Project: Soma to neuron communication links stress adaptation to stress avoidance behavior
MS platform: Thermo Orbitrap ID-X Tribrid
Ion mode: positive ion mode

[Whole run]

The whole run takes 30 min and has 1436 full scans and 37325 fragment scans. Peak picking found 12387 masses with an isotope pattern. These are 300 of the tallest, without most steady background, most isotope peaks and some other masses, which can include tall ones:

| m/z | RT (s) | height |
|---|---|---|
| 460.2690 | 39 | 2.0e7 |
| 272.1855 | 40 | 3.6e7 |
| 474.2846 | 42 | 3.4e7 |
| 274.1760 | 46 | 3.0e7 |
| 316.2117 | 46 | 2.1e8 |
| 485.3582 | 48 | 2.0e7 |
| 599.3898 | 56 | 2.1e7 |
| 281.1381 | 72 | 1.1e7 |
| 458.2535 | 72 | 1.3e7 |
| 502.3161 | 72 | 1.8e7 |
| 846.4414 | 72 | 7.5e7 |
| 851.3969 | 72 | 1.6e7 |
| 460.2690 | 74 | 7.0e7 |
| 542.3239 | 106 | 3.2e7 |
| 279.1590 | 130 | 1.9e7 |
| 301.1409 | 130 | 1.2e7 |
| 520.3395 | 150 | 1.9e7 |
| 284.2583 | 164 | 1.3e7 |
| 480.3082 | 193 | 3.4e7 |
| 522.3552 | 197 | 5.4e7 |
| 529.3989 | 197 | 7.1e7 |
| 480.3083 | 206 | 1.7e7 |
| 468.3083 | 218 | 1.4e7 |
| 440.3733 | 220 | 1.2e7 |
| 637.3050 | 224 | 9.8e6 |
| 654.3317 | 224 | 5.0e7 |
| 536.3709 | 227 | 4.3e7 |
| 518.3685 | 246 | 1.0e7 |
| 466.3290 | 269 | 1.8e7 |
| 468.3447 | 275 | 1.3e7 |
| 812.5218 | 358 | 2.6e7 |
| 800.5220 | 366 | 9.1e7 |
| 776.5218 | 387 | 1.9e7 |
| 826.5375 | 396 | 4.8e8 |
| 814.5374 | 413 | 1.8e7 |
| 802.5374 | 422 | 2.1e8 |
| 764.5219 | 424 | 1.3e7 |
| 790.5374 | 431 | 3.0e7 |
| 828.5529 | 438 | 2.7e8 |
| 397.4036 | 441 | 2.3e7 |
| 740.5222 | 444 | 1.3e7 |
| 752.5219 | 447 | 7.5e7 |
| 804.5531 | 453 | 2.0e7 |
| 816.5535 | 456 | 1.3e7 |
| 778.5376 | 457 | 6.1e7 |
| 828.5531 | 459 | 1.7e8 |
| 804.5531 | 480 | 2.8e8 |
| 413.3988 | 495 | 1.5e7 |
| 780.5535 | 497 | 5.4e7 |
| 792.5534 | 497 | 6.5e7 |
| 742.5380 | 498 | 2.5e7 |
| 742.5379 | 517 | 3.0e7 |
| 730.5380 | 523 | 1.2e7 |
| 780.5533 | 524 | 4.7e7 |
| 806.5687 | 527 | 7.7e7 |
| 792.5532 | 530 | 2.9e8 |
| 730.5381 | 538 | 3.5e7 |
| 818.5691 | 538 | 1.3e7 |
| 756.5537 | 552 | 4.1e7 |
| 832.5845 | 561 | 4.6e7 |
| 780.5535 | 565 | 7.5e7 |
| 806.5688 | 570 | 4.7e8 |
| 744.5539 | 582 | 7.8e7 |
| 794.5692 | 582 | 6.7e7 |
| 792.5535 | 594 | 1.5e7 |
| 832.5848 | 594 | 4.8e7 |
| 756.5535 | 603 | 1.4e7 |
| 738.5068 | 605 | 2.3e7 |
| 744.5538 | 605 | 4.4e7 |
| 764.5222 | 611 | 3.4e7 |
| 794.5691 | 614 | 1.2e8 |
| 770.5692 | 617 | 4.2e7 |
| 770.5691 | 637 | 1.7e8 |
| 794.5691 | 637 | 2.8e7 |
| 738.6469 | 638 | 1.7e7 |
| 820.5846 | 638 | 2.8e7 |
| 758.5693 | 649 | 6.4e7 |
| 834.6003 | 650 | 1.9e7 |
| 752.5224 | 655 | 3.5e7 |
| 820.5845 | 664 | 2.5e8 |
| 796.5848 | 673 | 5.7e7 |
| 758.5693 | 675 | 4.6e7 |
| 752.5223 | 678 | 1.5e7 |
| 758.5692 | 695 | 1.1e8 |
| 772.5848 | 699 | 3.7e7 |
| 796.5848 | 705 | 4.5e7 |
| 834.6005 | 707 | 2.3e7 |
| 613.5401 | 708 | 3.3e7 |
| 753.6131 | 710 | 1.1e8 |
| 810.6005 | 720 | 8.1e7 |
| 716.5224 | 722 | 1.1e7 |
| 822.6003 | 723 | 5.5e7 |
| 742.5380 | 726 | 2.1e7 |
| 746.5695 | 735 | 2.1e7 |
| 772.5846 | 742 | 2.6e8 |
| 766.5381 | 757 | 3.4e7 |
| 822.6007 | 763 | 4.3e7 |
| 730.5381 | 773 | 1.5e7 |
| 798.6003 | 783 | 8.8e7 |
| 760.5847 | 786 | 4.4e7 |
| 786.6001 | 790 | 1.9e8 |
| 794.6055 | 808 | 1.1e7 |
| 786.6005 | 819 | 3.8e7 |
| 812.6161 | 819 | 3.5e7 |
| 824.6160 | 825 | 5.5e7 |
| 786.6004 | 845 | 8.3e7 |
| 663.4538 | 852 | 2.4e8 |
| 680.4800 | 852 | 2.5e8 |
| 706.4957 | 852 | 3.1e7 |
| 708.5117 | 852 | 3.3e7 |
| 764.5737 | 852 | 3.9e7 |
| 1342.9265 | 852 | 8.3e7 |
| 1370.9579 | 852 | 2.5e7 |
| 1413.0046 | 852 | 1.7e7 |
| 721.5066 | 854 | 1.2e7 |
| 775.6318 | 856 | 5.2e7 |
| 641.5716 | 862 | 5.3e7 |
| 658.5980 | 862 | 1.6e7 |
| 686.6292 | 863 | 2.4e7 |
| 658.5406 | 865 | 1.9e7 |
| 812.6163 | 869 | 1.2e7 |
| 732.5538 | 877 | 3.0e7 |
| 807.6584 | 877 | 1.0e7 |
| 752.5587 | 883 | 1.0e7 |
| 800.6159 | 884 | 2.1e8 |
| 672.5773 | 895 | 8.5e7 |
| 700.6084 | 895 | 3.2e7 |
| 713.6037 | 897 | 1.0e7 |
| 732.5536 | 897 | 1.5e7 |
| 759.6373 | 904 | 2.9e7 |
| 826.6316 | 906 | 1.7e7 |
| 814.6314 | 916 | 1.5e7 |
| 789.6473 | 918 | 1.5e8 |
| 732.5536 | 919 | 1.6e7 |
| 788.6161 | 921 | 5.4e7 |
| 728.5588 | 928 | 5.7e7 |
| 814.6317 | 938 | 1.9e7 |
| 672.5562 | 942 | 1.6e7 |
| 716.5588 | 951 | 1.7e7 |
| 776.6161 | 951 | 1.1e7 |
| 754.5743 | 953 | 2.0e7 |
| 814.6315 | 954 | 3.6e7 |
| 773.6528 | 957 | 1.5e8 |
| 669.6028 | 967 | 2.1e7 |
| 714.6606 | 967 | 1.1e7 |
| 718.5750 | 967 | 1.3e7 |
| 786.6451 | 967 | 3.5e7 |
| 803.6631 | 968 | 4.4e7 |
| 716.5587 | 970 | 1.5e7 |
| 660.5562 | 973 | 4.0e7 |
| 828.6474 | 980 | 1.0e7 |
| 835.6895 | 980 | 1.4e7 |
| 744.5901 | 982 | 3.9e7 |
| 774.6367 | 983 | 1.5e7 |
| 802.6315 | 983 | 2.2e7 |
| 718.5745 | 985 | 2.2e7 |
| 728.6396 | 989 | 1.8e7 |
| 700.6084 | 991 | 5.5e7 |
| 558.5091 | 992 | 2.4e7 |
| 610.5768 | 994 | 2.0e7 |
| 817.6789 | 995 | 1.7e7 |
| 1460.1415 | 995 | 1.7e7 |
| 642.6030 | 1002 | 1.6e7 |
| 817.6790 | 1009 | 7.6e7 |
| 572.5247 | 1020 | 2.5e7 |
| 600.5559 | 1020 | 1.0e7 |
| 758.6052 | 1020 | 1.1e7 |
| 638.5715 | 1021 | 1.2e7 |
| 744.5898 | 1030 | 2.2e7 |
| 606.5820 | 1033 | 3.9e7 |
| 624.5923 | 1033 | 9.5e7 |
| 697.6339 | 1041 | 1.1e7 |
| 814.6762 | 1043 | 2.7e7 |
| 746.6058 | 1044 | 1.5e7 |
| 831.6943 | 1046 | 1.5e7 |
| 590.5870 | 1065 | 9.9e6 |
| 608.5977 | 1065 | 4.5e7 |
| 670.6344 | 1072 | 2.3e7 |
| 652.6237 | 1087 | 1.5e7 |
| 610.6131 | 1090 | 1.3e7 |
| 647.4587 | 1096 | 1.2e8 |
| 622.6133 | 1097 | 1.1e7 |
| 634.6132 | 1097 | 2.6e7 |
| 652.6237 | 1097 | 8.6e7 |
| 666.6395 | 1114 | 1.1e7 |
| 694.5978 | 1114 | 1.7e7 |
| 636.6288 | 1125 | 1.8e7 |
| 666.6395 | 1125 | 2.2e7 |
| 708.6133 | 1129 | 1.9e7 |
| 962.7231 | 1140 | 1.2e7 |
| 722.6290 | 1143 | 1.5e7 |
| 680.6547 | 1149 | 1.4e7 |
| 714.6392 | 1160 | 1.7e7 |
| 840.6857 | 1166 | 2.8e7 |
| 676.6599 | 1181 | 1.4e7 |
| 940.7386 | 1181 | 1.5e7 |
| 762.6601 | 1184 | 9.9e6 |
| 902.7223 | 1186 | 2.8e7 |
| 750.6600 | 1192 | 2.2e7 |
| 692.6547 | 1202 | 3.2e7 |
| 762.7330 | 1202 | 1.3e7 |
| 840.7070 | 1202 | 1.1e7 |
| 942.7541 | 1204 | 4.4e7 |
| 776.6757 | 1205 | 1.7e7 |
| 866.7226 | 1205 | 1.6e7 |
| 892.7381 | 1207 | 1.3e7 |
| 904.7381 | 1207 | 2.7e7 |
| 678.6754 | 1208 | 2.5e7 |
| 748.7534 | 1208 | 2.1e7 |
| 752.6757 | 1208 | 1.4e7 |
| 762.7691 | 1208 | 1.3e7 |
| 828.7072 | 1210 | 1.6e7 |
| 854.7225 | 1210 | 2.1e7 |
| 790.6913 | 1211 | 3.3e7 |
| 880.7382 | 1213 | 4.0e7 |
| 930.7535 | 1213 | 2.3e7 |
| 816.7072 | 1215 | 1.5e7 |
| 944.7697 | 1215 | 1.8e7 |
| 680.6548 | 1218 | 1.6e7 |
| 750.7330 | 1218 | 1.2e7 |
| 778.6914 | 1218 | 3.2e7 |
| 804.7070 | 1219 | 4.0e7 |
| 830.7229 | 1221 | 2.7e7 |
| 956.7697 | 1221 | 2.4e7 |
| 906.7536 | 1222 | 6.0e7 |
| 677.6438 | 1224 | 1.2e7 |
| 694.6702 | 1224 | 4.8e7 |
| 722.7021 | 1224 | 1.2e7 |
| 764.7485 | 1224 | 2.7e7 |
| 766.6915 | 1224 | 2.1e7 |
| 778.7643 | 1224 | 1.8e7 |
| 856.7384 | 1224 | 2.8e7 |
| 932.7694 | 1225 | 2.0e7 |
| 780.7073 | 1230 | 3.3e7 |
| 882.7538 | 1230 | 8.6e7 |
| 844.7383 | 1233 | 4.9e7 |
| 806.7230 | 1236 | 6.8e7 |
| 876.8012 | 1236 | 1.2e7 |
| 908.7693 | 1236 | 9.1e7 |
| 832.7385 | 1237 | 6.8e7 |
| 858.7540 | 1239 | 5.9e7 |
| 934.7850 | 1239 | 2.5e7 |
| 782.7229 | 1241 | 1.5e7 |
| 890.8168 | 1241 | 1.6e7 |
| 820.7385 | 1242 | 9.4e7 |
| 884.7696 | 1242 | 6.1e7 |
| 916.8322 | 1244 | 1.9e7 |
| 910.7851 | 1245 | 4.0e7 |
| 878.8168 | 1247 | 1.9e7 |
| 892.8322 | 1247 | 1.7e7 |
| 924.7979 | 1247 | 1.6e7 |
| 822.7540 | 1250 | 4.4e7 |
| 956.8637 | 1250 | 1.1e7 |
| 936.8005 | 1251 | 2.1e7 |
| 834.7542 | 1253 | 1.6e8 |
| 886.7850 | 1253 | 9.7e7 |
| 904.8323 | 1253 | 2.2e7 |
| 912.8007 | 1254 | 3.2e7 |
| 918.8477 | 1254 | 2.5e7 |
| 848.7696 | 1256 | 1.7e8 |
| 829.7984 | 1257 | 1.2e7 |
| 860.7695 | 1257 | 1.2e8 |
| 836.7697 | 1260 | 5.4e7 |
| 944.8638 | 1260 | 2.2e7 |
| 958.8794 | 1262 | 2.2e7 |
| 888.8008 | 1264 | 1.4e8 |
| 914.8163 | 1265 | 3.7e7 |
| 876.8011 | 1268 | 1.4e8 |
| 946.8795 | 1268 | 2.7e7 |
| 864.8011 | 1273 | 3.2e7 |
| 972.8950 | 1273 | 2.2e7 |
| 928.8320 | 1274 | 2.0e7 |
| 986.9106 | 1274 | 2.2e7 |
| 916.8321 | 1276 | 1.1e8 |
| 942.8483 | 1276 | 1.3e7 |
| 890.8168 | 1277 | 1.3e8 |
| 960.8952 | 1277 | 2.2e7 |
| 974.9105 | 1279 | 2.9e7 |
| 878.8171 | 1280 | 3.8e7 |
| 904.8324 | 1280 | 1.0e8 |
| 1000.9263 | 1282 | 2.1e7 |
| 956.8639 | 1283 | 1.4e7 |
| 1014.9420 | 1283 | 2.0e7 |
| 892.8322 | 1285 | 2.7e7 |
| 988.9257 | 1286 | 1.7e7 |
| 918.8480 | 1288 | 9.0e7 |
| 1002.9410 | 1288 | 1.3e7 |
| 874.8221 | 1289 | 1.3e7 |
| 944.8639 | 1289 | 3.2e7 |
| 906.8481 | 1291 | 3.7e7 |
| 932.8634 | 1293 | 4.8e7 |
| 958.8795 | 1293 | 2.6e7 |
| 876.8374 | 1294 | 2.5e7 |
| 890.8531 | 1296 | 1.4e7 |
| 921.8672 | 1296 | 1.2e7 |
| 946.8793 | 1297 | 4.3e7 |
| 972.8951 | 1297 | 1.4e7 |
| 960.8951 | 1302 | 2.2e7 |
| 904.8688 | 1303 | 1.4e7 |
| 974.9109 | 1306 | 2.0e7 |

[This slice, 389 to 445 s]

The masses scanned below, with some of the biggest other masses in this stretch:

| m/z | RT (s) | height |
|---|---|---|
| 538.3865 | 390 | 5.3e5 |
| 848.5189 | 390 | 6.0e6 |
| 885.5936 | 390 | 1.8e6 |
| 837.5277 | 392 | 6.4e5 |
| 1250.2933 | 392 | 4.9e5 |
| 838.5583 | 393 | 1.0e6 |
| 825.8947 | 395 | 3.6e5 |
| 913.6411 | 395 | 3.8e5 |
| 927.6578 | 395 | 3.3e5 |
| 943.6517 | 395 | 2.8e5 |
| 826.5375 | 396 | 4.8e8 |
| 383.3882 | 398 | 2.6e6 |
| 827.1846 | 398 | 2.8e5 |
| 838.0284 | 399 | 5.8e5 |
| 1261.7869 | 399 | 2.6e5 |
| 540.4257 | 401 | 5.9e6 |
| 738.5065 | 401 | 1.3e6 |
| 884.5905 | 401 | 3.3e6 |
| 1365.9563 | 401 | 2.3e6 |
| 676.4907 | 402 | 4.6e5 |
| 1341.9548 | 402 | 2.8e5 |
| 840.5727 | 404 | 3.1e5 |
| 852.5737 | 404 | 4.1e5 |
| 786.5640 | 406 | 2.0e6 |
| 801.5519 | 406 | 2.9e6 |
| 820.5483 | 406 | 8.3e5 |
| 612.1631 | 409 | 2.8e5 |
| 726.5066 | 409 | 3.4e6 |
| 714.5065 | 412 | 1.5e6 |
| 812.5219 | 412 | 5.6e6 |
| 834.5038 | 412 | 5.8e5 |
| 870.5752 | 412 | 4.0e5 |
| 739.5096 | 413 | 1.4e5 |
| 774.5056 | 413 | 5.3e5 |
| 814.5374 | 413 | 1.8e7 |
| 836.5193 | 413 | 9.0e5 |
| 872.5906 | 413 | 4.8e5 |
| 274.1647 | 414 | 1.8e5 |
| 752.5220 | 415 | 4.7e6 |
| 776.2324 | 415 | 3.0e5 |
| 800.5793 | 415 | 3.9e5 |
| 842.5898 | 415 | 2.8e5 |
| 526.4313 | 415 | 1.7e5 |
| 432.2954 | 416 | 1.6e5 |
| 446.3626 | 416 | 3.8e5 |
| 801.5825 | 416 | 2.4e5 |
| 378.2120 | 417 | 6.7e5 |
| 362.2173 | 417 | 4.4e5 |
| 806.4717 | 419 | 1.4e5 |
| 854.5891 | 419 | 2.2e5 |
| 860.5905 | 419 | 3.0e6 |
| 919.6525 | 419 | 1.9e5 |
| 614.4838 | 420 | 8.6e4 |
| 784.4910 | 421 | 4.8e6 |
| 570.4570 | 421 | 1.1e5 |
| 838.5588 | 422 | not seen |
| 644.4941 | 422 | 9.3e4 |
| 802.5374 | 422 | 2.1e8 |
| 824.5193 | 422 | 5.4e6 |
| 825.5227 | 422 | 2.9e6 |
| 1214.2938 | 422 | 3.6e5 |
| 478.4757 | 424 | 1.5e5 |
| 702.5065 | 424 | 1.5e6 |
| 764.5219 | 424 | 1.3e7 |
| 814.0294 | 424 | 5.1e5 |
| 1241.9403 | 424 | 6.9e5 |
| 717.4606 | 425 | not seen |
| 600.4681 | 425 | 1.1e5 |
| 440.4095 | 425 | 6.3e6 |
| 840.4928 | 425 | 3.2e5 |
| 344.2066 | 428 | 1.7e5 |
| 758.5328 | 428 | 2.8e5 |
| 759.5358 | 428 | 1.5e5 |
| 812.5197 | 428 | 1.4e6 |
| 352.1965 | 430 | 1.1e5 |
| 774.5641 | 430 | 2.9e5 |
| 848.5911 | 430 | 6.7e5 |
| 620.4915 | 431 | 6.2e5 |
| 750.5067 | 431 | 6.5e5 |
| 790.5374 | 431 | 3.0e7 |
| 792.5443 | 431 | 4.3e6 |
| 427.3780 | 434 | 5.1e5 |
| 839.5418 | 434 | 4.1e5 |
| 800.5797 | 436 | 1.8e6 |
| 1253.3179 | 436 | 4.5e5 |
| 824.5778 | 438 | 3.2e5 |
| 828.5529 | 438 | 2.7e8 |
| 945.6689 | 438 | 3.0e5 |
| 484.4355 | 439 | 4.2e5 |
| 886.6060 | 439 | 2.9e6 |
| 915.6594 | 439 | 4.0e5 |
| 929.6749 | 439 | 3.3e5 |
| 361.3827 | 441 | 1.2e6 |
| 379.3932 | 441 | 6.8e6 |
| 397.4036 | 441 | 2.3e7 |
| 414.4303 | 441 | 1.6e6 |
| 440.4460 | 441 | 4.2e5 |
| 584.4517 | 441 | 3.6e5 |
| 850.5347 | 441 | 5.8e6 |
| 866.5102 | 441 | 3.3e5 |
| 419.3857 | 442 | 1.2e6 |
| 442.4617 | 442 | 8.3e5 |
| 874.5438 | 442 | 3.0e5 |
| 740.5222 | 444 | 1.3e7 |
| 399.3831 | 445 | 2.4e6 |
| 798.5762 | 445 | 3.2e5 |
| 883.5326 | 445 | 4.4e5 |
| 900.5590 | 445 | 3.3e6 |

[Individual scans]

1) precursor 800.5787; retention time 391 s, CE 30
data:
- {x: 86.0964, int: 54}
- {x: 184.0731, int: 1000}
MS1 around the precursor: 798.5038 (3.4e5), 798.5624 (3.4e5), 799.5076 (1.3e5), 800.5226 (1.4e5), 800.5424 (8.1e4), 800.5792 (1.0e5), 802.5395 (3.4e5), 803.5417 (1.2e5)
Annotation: Fragment formulas: 184.0731 C5H15NO4P+, 86.0964 C5H12N+. Tentative composition C44H83NO9P+. Confidence 0.88. Likely class: Glycerophospholipids. The spectrum may be mixed.

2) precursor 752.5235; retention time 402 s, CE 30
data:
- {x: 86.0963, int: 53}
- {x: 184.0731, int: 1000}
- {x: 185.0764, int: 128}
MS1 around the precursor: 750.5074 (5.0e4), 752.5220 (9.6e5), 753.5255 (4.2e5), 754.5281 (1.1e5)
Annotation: [M+H]+ of PC 34:5, C42H74NO8P (rule-based lipid annotation).

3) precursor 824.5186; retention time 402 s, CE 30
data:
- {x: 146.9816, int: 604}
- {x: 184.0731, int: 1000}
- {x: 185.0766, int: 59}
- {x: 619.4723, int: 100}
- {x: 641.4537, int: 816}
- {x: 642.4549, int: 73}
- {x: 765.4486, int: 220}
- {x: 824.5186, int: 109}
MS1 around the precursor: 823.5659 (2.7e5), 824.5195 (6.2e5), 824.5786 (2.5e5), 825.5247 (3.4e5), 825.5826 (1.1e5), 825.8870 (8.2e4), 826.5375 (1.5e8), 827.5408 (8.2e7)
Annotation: The ion is C46H76NNaO8P+. Confidence 0.99. Likely class: Glycerophospholipids.

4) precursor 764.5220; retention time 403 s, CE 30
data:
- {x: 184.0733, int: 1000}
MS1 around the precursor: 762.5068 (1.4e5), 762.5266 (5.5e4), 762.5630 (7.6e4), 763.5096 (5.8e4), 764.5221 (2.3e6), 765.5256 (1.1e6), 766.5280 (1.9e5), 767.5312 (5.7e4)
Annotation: Tentative composition C43H75NO8P+.

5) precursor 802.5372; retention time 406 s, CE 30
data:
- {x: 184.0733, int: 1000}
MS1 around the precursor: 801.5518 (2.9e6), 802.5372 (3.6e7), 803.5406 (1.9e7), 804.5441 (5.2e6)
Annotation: Elutes with scan 3, and the two masses fit one molecule, C46H76NO8P, as [M+Na]+ there and [M+H]+ here. The ion is then C46H77NO8P+.

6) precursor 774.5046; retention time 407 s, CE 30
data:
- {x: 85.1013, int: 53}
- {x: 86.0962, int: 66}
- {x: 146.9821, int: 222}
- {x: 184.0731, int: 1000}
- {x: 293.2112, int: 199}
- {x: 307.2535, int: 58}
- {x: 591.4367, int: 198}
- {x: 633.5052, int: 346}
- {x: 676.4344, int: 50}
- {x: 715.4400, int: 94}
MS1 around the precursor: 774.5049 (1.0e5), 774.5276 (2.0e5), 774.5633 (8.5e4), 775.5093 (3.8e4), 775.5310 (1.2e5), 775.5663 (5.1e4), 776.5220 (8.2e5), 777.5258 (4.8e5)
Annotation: Fragment formulas: 293.2112 C18H29O3+, 146.9821 C2H5NaO4P+, 86.0962 C5H12N+, 85.1013 C6H13+. The ion is C42H74NNaO8P+. Confidence 0.96. Likely class: Glycerophospholipids.

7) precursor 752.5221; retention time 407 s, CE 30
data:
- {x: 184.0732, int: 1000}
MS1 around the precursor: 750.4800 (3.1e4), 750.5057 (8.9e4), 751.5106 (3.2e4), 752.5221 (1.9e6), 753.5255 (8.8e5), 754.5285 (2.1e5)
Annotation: Likely formula C42H74NO8P ([M+H]+, ion C42H75NO8P+). Confidence 0.99. Likely class: Glycerophospholipids.

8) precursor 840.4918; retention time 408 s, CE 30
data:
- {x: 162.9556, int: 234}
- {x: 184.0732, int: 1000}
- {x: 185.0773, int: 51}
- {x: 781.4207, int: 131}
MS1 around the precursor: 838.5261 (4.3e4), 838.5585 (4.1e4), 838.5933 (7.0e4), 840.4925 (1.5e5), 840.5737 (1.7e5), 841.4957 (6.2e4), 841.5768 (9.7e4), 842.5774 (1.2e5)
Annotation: Elutes with scan 3, and together they fit one molecule, C46H76NO8P, as [M+Na]+ there and [M+K]+ here. That would make the ion C46H76KNO8P+.

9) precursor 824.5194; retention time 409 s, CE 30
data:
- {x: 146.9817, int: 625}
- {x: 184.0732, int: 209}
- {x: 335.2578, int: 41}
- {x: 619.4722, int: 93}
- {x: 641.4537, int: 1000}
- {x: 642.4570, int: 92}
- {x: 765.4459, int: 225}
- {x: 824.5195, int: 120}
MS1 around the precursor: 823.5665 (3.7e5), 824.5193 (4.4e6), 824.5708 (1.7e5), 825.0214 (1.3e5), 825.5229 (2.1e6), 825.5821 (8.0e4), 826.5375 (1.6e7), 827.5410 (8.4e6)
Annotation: Peaks explained: 765.4459 C43H67NaO8P+, 619.4722 C41H63O4+, 335.2578 C21H35O3+, 146.9817 C2H5NaO4P+. Likely formula C46H76NO8P ([M+Na]+, ion C46H76NNaO8P+). Confidence 0.99. Likely class: Glycerophospholipids.

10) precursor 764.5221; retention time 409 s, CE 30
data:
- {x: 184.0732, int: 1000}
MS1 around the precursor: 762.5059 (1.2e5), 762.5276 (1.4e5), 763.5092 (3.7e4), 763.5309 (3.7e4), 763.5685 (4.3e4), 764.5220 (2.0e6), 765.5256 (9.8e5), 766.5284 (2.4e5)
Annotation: The ion is C43H75NO8P+. Confidence 0.99. Likely class: Glycerophospholipids.

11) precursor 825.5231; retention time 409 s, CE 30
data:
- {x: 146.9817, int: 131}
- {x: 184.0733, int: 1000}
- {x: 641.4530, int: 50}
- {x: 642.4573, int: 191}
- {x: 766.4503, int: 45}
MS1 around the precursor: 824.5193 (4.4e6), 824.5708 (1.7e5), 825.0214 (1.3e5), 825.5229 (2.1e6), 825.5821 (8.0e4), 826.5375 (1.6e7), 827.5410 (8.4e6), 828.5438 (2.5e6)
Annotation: Tentative composition C46H76NNaO8P+. The selected precursor is its M+1 isotope peak. Confidence 0.81.

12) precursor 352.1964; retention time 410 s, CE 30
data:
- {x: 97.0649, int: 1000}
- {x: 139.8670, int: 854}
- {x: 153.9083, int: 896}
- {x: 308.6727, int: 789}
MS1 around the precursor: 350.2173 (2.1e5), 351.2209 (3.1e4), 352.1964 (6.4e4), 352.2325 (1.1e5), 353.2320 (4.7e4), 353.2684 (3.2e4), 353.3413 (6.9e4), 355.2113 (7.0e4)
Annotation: The ion is C15H30NO8+. This ion alone may not settle the call. Some main peaks are unassigned, so the spectrum may be mixed. The spectrum may be mixed.

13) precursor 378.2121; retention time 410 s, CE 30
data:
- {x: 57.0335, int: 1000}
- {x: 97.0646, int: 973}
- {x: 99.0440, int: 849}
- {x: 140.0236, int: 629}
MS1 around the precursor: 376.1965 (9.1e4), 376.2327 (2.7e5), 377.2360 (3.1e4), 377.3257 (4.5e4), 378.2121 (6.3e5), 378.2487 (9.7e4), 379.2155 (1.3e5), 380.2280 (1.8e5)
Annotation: Likely formula C17H28O8 ([M+NH4]+, ion C17H32NO8+). A better scan would help confirm this. Confidence 0.86.
Possible structures for C17H28O8 [M+NH4]+ (probability): C(OCC(COCC1CO1)(COCC1CO1)COCC1CO1)C1CO1 0.34 | CCC(=O)OCC(COC(=O)CC)(COC(=O)CC)COC(=O)CC 0.05 | none of these 0.61

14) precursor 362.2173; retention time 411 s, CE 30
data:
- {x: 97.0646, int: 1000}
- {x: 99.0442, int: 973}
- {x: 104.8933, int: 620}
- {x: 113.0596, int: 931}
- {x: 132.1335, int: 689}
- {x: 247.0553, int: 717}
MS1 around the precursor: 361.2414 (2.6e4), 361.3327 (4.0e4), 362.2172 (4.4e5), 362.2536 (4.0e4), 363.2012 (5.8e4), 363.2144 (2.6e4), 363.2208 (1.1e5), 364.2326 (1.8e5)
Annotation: The ion is C17H32NO7+. A better scan would help confirm this. Confidence 0.91.
Possible structures for C17H28O7 [M+NH4]+ (probability): [6-oxo-6-(2-prop-2-enoyloxyethoxy)hexyl] 6-hydroxyhexanoate, C=CC(=O)OCCOC(=O)CCCCCOC(=O)CCCCCO 0.21 | none of these 0.79

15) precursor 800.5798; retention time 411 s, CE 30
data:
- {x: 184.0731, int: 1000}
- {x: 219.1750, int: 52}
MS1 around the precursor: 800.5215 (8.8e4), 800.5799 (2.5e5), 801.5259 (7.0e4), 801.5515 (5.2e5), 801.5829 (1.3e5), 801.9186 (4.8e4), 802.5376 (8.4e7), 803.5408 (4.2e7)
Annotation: Likely the lipid PC 36:3;O (C44H82NO9P, [M+H]+). Confidence 0.87.

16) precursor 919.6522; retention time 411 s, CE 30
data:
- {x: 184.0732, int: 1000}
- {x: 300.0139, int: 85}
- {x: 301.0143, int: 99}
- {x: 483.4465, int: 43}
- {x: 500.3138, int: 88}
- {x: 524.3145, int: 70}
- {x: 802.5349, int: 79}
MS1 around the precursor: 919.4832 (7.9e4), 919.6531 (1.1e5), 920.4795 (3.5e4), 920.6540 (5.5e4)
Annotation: Tentatively the lipid PC 44:8;O (C52H88NO9P, [M+NH4]+). Confidence 0.63.

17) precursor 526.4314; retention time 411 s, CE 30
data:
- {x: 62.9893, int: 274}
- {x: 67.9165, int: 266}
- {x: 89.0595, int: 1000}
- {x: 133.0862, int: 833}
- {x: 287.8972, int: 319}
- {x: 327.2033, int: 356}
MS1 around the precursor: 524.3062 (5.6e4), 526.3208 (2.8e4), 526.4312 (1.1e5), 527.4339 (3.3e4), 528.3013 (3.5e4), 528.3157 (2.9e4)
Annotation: Likely formula C27H56O8 ([M+NH4]+, ion C27H60NO8+). A better scan would help confirm this. Confidence 0.83.
Possible structures for C27H56O8 [M+NH4]+ (probability): CCCCCCCCCCCCCOCCOCCOCCOCCOCCOCCOCCO 0.21 | CCCCCCCCCCCC(C)OCCOCCOCCOCCOCCOCCOCCO (in silico) 0.05 | none of these 0.74

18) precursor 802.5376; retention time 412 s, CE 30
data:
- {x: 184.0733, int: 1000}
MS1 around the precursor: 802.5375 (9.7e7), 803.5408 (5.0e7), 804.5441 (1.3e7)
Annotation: Appears at about the same time as scan 9, and the two masses fit one molecule, C46H76NO8P, as [M+Na]+ there and [M+H]+ here. That would make the ion C46H77NO8P+.

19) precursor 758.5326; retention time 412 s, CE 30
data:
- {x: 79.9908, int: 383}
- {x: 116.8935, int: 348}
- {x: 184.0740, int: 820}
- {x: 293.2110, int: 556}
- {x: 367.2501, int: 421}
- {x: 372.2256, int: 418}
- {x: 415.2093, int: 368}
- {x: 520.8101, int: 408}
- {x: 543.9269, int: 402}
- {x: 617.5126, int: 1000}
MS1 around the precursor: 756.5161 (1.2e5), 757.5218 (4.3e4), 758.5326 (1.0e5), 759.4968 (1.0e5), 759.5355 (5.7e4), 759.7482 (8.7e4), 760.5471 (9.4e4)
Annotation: Precursor loses C2H8NO4P to 617.5126. Tentative composition C41H77NO9P+. Confidence 0.53.

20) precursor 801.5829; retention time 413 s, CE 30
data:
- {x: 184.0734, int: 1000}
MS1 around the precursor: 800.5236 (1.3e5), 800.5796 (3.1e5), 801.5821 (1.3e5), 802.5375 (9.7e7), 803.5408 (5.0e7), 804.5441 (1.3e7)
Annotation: Tentatively the lipid PC 36:3;O (C44H82NO9P, [M+H]+). The selected precursor is its M+1 isotope peak. Confidence 0.60. The spectrum may be mixed.

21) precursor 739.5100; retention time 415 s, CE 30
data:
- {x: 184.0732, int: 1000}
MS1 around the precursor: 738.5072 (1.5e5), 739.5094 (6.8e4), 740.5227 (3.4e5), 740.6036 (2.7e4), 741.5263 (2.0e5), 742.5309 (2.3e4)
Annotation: Tentative composition C41H73NO8P+.

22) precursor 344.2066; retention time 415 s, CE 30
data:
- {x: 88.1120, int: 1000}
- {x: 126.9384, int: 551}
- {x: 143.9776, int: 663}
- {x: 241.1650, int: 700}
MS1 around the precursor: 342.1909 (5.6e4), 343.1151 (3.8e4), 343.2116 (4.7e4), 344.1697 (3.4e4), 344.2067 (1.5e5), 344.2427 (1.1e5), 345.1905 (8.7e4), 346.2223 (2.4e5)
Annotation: Tentative composition C17H30NO6+. This ion alone may not settle the call.

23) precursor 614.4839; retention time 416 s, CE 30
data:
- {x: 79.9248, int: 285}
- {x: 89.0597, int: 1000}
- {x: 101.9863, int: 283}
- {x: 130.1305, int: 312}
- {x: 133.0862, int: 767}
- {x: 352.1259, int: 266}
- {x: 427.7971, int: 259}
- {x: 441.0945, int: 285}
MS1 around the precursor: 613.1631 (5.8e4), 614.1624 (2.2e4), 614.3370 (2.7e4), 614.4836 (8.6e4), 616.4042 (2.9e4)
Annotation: Assigned ions: 133.0862 C6H13O3+, 89.0597 C4H9O2+. Tentative composition C31H68NO10+. Confidence 0.69.
Possible structures for C31H64O10 [M+NH4]+ (probability): CCCCCCCCCCCCCOCCOCCOCCOCCOCCOCCOCCOCCOCCO 0.22 | none of these 0.78

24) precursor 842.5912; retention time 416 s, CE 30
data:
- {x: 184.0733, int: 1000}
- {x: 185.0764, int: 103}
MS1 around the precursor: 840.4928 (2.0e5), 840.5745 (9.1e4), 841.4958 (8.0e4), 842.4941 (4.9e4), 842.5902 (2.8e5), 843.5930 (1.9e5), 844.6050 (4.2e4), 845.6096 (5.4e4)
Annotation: Likely formula C46H84NO10P ([M+H]+, ion C46H85NO10P+). Confidence 0.84. Likely class: Glycerophospholipids.

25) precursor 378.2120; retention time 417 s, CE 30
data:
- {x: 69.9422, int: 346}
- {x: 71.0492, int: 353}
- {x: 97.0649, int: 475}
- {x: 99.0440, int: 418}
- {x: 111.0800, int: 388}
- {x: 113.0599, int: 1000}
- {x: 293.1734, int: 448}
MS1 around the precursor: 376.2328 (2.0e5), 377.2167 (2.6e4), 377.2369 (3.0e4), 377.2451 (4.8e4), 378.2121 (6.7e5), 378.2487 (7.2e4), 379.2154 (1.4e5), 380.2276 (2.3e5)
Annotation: Likely formula C17H28O8 ([M+NH4]+, ion C17H32NO8+). A better scan would help confirm this. Confidence 0.86.
Possible structures for C17H28O8 [M+NH4]+ (probability): C(OCC(COCC1CO1)(COCC1CO1)COCC1CO1)C1CO1 0.34 | CCC(=O)OCC(COC(=O)CC)(COC(=O)CC)COC(=O)CC 0.05 | none of these 0.61

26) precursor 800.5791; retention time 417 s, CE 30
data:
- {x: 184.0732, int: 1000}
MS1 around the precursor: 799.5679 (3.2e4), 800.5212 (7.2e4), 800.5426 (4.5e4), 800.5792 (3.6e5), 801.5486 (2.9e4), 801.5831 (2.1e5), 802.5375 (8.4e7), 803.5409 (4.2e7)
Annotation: Tentative composition C44H83NO9P+. Confidence 0.88. Likely class: Glycerophospholipids.

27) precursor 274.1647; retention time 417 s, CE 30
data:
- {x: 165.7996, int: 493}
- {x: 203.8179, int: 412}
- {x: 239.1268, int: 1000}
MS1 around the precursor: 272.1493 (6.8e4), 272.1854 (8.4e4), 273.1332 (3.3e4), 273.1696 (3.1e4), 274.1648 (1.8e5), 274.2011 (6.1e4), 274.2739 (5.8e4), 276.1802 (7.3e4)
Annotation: Precursor loses H2O + NH3 to 239.1268. Likely formula C13H20O5 ([M+NH4]+, ion C13H24NO5+). A better scan would help confirm this. Confidence 0.91.

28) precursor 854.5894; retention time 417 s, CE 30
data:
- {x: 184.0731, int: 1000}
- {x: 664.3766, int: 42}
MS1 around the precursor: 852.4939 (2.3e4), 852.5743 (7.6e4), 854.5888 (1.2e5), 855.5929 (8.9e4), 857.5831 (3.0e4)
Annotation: Tentatively the lipid PS 41:4 (C47H84NO10P, [M+H]+). Confidence 0.55.

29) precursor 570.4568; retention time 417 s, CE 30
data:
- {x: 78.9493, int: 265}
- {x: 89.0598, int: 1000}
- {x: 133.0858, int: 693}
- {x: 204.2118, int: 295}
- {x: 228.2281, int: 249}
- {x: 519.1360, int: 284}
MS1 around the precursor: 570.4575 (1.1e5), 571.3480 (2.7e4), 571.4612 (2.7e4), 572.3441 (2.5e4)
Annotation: Likely formula C29H60O9 ([M+NH4]+, ion C29H64NO9+). A better scan would help confirm this. Confidence 0.91.
Possible structures for C29H60O9 [M+NH4]+ (probability): CCCCCCCCCCCCCOCCOCCOCCOCCOCCOCCOCCOCCO 0.19 | CCCCCCCCCCCCOCC(C)OCCOCCOCCOCCOCCOCCOCCO 0.03 | CC(C)CCCCCCCCCCOCCOCCOCCOCCOCCOCCOCCOCCO 0.03 | none of these 0.75

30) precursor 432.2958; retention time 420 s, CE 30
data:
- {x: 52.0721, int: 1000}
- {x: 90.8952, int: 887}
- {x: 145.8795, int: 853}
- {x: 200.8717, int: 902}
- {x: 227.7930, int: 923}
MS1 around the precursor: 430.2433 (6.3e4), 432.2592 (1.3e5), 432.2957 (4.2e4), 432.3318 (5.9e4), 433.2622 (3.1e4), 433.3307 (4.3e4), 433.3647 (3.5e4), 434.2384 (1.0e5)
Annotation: Tentative composition C22H42NO7+. A better scan would help confirm this. Some main peaks are unassigned, so the spectrum may be mixed. The spectrum may be mixed.

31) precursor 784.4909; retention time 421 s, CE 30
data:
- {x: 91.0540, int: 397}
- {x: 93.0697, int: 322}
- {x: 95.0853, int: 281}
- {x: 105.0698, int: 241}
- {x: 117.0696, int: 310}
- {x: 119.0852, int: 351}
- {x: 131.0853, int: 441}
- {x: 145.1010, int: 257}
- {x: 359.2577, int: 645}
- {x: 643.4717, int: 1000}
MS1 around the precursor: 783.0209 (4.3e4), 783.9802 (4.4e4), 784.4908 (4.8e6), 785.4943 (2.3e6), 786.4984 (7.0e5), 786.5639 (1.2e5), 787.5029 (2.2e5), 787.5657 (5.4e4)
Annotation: Assigned ions: 643.4717 C43H63O4+, 359.2577 C23H35O3+, 131.0853 C10H11+, 119.0852 C9H11+, 93.0697 C7H9+, 91.0540 C7H7+. The ion is C45H71NO8P+. Confidence 0.99. Likely class: Glycerophospholipids.

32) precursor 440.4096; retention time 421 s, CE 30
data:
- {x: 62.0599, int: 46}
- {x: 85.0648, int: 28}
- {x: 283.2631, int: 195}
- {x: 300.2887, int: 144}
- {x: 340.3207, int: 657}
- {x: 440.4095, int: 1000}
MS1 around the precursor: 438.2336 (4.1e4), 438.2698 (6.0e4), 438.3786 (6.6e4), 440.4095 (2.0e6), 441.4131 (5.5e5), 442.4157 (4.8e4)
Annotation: Likely formula C27H53NO3 ([M+H]+, ion C27H54NO3+). Confidence 0.97. Likely class: Fatty Acyls.
Possible structures for C27H53NO3 [M+H]+ (probability): CCCCCCCCCCCCCCCC(=O)OCCN1C(C)(C)CC(O)CC1(C)C (in silico) 0.20 | none of these 0.80

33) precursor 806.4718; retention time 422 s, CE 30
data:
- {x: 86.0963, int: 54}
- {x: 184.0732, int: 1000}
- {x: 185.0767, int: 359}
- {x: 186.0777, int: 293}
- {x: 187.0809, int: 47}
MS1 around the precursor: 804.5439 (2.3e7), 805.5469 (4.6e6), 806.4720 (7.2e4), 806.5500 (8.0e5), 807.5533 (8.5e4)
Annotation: The ion is C45H70NNaO8P+. Confidence 0.96. Likely class: Glycerophospholipids. This ion alone may not settle the call.

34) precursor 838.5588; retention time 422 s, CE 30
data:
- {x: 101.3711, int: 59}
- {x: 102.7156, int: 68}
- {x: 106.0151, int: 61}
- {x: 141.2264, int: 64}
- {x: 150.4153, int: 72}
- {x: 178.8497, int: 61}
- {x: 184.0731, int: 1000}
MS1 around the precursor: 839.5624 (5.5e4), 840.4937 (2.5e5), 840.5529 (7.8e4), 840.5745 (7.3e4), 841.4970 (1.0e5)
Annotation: The ion is C46H81NO10P+. Confidence 0.96. Likely class: Glycerophospholipids.

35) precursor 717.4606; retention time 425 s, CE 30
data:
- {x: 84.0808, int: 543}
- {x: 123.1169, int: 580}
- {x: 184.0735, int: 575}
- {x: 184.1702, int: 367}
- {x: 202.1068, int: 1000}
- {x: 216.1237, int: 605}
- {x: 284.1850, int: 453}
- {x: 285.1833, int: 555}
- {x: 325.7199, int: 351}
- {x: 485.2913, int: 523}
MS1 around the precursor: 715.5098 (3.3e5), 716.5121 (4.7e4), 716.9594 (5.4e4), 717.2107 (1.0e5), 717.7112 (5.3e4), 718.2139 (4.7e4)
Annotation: Low-mass fragments fit 123.1169 C9H15+, 84.0808 C5H10N+. No formula scored well. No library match.

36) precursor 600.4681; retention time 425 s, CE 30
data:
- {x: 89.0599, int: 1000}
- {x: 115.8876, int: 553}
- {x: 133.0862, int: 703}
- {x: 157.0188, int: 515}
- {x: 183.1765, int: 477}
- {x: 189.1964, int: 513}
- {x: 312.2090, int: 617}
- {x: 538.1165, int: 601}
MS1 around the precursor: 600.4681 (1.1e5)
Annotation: [M+NH4]+ of C30H62O10; a weak lead is Polidocanol, CCCCCCCCCCCCOCCOCCOCCOCCOCCOCCOCCOCCOCCO or something close to it. Some main peaks are unassigned, so the spectrum may be mixed.

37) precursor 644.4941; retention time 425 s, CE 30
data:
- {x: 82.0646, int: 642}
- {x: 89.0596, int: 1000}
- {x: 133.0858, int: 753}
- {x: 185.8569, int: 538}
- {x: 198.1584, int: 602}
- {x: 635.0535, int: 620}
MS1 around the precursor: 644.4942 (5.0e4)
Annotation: Tentative composition C32H70NO11+. Confidence 0.69.

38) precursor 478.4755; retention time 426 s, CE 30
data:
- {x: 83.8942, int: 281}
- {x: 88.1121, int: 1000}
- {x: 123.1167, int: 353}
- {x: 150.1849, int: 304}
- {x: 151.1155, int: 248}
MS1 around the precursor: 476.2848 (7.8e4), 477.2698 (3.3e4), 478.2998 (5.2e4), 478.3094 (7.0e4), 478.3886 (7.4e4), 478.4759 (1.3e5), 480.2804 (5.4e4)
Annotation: Low-mass fragments fit 123.1167 C9H15+, 88.1121 C5H14N+. No formula scored well. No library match. The spectrum may be mixed.

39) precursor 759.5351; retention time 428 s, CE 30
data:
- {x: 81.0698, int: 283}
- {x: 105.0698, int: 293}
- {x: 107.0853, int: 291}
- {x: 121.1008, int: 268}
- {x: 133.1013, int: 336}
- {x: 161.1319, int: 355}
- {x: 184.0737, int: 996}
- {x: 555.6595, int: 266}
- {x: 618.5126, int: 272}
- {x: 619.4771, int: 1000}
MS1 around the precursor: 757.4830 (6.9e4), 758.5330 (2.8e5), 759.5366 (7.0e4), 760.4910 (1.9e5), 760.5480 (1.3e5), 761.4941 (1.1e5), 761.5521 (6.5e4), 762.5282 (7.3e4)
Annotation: The ion is C41H77NO9P+. Confidence 0.91. Likely class: Glycerophospholipids. The selected precursor is its M+1 isotope peak.

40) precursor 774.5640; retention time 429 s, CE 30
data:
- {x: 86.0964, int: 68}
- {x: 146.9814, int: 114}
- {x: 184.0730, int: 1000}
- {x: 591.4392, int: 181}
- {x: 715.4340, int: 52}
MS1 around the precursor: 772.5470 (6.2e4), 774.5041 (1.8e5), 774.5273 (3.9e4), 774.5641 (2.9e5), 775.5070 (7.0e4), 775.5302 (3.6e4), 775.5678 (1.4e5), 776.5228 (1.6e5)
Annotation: Likely formula C42H80NO9P ([M+H]+, ion C42H81NO9P+). Confidence 0.91. Likely class: Glycerophospholipids.

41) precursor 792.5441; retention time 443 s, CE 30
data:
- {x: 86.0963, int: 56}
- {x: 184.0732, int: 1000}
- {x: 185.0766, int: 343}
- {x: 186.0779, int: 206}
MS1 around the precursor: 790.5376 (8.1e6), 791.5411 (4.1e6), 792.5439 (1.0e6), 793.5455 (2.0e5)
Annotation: Tentative composition C45H77NO8P+.

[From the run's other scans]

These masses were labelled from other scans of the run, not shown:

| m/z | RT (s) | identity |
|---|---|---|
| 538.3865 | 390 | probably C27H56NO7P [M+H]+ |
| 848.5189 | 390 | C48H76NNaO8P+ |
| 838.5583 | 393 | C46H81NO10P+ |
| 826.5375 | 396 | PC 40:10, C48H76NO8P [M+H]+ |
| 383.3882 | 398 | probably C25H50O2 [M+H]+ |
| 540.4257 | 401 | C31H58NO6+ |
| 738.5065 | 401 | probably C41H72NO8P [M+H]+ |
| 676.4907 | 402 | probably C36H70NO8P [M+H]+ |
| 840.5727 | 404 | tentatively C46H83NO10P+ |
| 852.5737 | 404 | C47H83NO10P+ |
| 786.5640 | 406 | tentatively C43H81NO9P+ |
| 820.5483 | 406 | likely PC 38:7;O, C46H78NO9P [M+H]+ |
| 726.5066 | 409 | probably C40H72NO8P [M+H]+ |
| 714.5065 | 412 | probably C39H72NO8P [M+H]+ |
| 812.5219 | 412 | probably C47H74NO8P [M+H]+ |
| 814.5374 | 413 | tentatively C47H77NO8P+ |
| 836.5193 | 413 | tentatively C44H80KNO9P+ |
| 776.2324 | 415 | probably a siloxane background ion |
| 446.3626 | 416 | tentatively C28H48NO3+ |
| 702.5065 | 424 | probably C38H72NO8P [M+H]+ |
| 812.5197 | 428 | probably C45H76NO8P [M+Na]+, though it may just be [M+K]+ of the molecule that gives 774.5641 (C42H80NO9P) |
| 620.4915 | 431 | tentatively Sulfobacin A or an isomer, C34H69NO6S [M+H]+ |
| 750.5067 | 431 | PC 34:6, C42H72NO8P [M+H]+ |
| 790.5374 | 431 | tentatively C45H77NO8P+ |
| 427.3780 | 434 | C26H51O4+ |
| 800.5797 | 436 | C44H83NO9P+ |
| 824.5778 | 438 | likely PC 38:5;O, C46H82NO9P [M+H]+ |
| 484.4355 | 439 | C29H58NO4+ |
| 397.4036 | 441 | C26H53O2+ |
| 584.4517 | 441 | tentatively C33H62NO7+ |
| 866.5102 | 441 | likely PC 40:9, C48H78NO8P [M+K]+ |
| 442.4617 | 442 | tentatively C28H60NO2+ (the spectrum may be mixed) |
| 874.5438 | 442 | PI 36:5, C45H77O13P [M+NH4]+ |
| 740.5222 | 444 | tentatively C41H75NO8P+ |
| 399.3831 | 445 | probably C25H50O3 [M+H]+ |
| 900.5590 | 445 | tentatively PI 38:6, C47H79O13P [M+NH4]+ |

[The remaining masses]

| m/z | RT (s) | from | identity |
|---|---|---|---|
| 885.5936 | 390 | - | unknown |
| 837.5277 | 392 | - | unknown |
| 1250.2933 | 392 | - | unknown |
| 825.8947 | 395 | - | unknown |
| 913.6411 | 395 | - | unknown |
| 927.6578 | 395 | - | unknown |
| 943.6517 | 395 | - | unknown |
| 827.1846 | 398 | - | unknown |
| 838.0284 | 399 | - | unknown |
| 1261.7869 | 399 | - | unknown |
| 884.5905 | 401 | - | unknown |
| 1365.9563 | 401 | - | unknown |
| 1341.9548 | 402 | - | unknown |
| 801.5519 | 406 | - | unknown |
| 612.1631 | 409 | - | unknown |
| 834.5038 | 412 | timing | probably [M+Na]+ of the molecule that gives 812.5219 (C47H74NO8P) |
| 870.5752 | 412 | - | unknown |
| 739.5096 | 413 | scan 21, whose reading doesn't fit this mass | unknown |
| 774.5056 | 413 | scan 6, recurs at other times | C42H74NNaO8P+ (perhaps background, or a peak's tail) |
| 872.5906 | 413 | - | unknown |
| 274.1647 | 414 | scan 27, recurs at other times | probably C13H20O5 [M+NH4]+ (perhaps background, or a peak's tail) |
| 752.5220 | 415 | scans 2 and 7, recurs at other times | PC 34:5, C42H74NO8P [M+H]+ (perhaps background, or a peak's tail) |
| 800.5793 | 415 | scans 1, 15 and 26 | likely PC 36:3;O, C44H82NO9P [M+H]+ |
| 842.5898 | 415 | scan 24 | probably C46H84NO10P [M+H]+ |
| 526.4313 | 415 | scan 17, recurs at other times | probably C27H56O8 [M+NH4]+ (perhaps background, or a peak's tail) |
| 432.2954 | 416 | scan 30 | tentatively C22H42NO7+ (the spectrum may be mixed) |
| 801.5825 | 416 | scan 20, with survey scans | probably an isotope peak of 800.5793 |
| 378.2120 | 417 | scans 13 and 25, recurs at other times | probably C17H28O8 [M+NH4]+ (perhaps background, or a peak's tail) |
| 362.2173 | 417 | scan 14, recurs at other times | probably C17H32NO7+ (perhaps background, or a peak's tail) |
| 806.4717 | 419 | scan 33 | probably C45H70NNaO8P+ |
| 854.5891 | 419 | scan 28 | tentatively PS 41:4, C47H84NO10P [M+H]+ |
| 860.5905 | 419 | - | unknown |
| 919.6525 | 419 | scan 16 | tentatively PC 44:8;O, C52H88NO9P [M+NH4]+ |
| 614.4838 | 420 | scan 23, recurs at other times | tentatively C31H68NO10+ (perhaps background, or a peak's tail) |
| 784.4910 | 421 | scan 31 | C45H71NO8P+ |
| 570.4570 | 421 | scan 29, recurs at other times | probably C29H60O9 [M+NH4]+ (perhaps background, or a peak's tail) |
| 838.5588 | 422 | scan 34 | C46H81NO10P+ (not in the survey scan, so doubtful) |
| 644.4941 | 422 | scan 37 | tentatively C32H70NO11+ |
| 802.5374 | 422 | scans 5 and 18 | probably C46H76NO8P [M+H]+ |
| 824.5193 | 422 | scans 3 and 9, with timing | probably [M+Na]+ of the molecule that gives 802.5374 (C46H76NO8P) |
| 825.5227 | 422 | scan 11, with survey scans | probably an isotope peak of 824.5193 |
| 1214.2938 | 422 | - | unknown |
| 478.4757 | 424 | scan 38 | unknown |
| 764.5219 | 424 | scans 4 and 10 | tentatively C43H75NO8P+ |
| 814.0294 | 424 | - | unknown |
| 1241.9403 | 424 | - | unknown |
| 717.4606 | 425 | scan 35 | unknown |
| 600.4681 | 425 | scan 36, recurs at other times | tentatively Polidocanol or an isomer, C30H62O10 [M+NH4]+ (the spectrum may be mixed), usually a lab contaminant (perhaps background, or a peak's tail) |
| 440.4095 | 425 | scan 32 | probably C27H53NO3 [M+H]+ |
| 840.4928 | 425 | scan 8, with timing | probably [M+K]+ of the molecule that gives 802.5374 (C46H76NO8P) |
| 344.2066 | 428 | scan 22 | tentatively C17H30NO6+ |
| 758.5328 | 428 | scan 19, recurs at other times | tentatively C41H77NO9P+ (perhaps background, or a peak's tail) |
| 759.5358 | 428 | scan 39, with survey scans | probably an isotope peak of 758.5328 |
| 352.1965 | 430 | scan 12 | probably C15H30NO8+ (the spectrum may be mixed) |
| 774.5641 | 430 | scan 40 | probably C42H80NO9P [M+H]+ |
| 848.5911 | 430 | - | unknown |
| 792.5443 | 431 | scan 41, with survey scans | probably an isotope peak of 790.5374 |
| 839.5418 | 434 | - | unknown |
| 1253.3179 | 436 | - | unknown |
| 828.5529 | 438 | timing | probably [M+H]+ of the molecule that gives 866.5102 (likely PC 40:9) |
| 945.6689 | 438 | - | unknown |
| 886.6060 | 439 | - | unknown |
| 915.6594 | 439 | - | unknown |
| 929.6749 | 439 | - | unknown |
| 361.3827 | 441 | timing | probably [M+H-2H2O]+ of the molecule that gives 397.4036 (C26H52O2) |
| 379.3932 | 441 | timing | probably [M+H-H2O]+ of the molecule that gives 397.4036 (C26H52O2) |
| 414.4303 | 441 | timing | probably [M+NH4]+ of the molecule that gives 397.4036 (C26H52O2) |
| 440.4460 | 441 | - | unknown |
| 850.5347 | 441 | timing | probably [M+Na]+ of the molecule that gives 866.5102 (likely PC 40:9) |
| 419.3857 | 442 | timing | probably [M+Na]+ of the molecule that gives 397.4036 (C26H52O2) |
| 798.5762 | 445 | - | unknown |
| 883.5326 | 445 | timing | probably [M+H]+ of the molecule that gives 900.5590 (tentatively PI 38:6) |

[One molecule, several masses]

- At 412 s, 2 masses probably come from one molecule, C47H74NO8P: 812.5219 [M+H]+ and 834.5038 [M+Na]+.
- At 422 s, 3 masses probably come from one molecule, C46H76NO8P: 802.5374 [M+H]+, 824.5193 [M+Na]+ and 840.4928 [M+K]+.
- At 441 s, 3 masses probably come from one molecule, likely PC 40:9 (C48H78NO8P): 866.5102 [M+K]+, 828.5529 [M+H]+ and 850.5347 [M+Na]+.
- At 441 s, 5 masses probably come from one molecule, C26H52O2: 397.4036 [M+H]+, 419.3857 [M+Na]+, 414.4303 [M+NH4]+, 379.3932 [M+H-H2O]+ and 361.3827 [M+H-2H2O]+.
- At 445 s, 2 masses probably come from one molecule, tentatively PI 38:6 (C47H79O13P): 900.5590 [M+NH4]+ and 883.5326 [M+H]+.